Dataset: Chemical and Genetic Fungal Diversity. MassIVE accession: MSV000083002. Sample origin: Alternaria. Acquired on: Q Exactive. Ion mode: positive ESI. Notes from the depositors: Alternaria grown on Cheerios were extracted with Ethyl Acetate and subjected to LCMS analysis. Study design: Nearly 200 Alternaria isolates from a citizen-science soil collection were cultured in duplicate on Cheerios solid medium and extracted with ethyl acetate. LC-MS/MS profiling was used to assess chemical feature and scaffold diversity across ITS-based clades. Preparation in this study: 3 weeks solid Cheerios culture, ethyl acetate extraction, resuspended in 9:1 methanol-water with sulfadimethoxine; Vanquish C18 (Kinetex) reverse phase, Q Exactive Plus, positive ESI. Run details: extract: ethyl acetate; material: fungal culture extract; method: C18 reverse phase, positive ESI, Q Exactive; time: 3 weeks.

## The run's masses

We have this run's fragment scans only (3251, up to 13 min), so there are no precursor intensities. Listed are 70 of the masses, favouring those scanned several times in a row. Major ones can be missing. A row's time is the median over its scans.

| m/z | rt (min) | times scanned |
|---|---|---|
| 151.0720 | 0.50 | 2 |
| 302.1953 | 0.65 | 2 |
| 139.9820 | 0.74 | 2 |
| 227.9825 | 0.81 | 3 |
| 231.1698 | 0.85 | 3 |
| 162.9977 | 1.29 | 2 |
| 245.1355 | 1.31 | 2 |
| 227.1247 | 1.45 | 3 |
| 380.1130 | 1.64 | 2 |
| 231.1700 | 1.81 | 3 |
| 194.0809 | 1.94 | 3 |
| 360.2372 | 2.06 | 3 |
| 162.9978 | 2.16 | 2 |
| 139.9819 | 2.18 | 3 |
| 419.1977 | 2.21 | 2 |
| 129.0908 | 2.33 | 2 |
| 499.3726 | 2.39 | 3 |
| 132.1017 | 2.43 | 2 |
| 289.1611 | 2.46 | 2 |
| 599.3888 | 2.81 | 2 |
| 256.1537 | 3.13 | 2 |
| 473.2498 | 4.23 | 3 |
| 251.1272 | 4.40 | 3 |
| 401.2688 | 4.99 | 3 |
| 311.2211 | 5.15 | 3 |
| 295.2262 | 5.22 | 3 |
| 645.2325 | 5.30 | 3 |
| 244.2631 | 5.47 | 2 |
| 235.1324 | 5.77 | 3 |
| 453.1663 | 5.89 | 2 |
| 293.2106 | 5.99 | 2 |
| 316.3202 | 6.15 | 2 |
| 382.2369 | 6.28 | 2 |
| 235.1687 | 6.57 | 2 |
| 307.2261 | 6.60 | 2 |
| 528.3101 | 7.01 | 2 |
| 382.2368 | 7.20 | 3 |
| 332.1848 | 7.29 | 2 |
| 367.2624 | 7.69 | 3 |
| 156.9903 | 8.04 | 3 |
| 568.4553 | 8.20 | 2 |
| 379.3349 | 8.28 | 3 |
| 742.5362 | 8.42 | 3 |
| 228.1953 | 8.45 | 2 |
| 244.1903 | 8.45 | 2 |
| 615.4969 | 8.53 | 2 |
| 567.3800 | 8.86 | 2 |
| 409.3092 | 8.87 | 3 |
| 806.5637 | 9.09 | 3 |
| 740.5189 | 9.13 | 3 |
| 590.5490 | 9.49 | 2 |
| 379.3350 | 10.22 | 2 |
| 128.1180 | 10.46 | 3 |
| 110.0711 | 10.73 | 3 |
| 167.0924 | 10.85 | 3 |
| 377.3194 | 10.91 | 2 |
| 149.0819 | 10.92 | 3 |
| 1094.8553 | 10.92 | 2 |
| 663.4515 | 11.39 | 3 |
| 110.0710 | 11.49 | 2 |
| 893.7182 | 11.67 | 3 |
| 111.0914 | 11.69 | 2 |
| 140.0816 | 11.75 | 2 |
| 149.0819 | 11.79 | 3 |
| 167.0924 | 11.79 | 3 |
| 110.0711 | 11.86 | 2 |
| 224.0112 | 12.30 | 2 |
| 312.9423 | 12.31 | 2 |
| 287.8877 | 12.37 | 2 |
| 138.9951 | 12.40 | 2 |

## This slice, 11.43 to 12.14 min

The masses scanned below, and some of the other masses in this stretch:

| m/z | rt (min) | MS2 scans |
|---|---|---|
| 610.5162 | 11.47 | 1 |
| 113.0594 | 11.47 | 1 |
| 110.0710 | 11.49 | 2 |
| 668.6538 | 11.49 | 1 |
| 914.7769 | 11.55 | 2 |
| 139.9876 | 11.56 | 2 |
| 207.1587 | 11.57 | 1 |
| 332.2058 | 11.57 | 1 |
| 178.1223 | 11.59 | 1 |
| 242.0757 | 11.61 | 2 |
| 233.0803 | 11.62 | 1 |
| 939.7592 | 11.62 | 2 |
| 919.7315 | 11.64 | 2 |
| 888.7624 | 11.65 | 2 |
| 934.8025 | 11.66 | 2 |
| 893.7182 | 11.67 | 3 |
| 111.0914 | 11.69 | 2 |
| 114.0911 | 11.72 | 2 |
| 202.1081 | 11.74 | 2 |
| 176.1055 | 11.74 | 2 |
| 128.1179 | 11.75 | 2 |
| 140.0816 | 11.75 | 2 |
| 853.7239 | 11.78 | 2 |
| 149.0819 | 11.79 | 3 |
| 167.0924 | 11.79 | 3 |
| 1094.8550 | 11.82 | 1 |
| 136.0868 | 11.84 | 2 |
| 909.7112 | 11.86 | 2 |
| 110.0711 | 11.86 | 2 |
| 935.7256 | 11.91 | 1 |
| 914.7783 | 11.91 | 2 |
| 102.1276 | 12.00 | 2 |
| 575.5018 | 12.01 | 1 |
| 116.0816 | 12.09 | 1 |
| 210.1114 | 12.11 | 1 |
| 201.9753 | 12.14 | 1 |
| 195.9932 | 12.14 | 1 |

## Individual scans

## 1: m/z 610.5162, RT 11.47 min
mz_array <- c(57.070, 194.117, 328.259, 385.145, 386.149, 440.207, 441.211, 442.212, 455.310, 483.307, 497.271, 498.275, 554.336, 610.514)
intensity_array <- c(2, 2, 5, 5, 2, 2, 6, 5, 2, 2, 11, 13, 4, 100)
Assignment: Ion formula C38H69NNaO3+; adduct and structure open. This ion alone may not settle the call.

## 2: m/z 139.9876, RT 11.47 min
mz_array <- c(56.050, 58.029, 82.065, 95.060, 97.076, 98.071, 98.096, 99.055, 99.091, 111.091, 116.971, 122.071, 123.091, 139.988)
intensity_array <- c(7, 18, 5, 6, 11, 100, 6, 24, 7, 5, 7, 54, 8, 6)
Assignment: Not annotated.

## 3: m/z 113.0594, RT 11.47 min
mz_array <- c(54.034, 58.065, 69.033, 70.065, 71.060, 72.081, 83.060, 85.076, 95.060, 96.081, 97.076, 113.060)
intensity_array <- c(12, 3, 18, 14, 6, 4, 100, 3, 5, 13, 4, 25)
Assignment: Fragments with one fitting formula: 83.060 C4H7N2+, 71.060 C3H7N2+, 69.033 C4H5O+, 54.034 C3H4N+.

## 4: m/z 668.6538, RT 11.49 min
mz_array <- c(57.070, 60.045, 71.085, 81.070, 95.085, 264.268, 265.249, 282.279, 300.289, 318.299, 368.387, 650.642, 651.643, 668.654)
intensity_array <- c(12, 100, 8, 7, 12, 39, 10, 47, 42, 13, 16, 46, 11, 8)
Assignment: Likely the lipid Cer 42:0;O3 (C42H85NO4, [M+H]+).
Fragment ions: 57.070 C4H9+; 60.045 C2H6NO+; 71.085 C5H11+; 81.070 C6H9+; 95.085 C7H11+; 264.268 C18H34N+; 282.279 C18H36NO+; 300.289 C18H38NO2+; 318.299 C18H40NO3+; 368.387 C24H50NO+; 650.642 C42H84NO3+; 668.654 C42H86NO4+ (precursor)

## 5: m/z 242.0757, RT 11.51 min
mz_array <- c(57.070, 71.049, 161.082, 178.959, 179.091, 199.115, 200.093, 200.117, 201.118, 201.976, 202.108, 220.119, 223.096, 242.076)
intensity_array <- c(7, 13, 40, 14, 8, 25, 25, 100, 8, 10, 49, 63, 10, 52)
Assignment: Fragments with one fitting formula: 71.049 C4H7O+, 57.070 C4H9+.

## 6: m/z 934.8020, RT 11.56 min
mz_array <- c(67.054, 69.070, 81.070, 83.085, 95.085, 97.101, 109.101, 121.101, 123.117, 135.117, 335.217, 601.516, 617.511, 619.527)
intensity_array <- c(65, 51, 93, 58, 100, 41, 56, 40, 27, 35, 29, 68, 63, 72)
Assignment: Fragments with one fitting formula: 135.117 C10H15+, 123.117 C9H15+, 121.101 C9H13+, 109.101 C8H13+, 97.101 C7H13+, 95.085 C7H11+, 83.085 C6H11+, 81.070 C6H9+, 69.070 C5H9+, 67.054 C5H7+.

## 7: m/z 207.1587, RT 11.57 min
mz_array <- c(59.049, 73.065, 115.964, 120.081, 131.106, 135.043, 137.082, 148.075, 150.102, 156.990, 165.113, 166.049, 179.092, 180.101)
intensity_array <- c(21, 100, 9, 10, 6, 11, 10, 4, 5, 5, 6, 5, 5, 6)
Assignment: Fragments with one fitting formula: 165.113 C8H13N4+, 150.102 C8H12N3+, 137.082 C6H9N4+, 131.106 C7H15O2+, 120.081 C8H10N+, 73.065 C4H9O+, 59.049 C3H7O+. Candidate ion formulas, none certain: C10H23O4+ 0.15.

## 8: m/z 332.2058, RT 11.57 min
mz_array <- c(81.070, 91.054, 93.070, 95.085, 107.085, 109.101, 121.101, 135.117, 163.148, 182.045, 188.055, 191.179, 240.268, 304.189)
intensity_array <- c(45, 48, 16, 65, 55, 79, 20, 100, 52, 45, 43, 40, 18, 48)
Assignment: Best ion formula, uncertain: C16H30NO6+.
Fragment ions: 81.070 C6H9+; 91.054 C7H7+; 93.070 C7H9+; 95.085 C7H11+; 107.085 C8H11+; 109.101 C8H13+; 121.101 C9H13+; 135.117 C10H15+; 163.148 C12H19+; 182.045 C8H8NO4+; 188.055 C7H10NO5+; 191.179 C14H23+

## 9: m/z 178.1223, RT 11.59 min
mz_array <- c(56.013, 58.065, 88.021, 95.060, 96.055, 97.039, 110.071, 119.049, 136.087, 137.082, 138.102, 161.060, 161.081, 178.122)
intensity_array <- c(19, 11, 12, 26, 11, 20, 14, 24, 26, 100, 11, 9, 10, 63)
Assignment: Best ion formula, uncertain: C11H16NO+.

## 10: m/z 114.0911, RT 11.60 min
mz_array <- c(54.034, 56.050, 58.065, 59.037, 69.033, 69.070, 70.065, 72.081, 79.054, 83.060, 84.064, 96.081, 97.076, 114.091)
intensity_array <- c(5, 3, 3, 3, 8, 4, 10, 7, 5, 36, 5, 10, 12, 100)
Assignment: Ion C6H12NO+, likely [M+H]+ of C6H11NO; structure open.

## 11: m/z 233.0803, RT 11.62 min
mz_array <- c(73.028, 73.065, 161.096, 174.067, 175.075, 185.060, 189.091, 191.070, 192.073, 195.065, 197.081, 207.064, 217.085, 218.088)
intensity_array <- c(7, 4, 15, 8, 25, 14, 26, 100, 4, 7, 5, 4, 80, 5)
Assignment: Best ion formula, uncertain: C13H13O4+.
Fragment ions: 73.028 C3H5O2+; 161.096 C11H13O+; 175.075 C11H11O2+; 185.060 C12H9O2+; 189.091 C12H13O2+; 191.070 C11H11O3+; 195.065 C10H11O4+

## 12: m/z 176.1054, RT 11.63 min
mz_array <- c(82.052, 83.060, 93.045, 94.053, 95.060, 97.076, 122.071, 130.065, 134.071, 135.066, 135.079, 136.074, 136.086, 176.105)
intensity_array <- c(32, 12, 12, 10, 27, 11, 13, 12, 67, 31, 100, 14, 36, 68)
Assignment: Fragments with one fitting formula: 136.086 C7H10N3+, 135.066 C6H7N4+, 134.071 C7H8N3+, 130.065 C9H8N+, 122.071 C6H8N3+.

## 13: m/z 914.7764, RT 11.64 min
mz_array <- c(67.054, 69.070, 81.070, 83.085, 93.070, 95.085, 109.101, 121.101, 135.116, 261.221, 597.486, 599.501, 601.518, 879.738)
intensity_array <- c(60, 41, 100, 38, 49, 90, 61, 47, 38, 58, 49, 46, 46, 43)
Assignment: Ion C57H104NO7+, likely [M+NH4]+ of C57H100O7; structure open.
Fragment ions: 67.054 C5H7+; 69.070 C5H9+; 81.070 C6H9+; 83.085 C6H11+; 93.070 C7H9+; 95.085 C7H11+; 109.101 C8H13+; 121.101 C9H13+; 135.116 C10H15+; 261.221 C18H29O+; 597.486 C39H65O4+; 599.501 C39H67O4+; 601.518 C39H69O4+

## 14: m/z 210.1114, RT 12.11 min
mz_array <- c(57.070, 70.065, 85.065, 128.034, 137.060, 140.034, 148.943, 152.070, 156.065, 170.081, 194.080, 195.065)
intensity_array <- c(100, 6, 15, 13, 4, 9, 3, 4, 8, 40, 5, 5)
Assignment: Best ion formula, uncertain: C11H16NO3+.
Fragment ions: 57.070 C4H9+; 70.065 C4H8N+; 85.065 C5H9O+; 128.034 C5H6NO3+; 140.034 C6H6NO3+; 156.065 C7H10NO3+; 170.081 C8H12NO3+; 194.080 C10H12NO3+

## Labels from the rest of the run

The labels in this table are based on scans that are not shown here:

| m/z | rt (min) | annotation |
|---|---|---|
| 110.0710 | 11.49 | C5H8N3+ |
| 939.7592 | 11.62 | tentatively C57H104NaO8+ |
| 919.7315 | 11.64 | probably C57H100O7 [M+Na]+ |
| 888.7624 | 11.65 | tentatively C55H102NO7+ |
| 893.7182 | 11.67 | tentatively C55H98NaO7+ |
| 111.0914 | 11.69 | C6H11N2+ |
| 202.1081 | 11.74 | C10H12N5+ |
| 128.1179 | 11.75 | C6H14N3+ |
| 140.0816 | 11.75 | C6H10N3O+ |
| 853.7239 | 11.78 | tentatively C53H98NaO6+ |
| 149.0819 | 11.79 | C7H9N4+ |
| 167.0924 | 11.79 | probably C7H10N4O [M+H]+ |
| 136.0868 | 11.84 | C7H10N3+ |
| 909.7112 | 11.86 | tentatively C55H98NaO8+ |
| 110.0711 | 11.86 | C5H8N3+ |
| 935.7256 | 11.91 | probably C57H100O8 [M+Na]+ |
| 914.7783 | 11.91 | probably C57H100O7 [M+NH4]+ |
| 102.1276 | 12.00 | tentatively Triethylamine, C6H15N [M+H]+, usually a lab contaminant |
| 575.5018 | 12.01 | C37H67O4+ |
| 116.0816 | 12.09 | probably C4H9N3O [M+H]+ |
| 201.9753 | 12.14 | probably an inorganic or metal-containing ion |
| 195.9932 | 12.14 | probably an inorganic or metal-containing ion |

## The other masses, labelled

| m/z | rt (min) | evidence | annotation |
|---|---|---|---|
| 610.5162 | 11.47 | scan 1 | probably C38H69NNaO3+ |
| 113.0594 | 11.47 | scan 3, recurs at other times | no label (perhaps background, or a peak's tail) |
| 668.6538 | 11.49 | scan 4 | likely Cer 42:0;O3, C42H85NO4 [M+H]+ |
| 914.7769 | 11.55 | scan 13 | probably C57H100O7 [M+NH4]+ |
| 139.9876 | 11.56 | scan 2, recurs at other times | no label (perhaps background, or a peak's tail) |
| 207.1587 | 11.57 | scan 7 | no label |
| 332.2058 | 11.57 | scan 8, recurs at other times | tentatively C16H30NO6+ (perhaps background, or a peak's tail) |
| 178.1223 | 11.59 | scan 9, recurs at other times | tentatively C11H16NO+ (perhaps background, or a peak's tail) |
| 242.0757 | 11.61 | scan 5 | no label |
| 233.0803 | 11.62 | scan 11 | tentatively C13H13O4+ |
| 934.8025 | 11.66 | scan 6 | no label |
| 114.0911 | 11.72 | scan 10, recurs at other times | probably C6H11NO [M+H]+ (perhaps background, or a peak's tail) |
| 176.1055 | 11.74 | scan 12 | no label |
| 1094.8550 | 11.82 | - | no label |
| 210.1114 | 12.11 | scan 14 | tentatively C11H16NO3+ |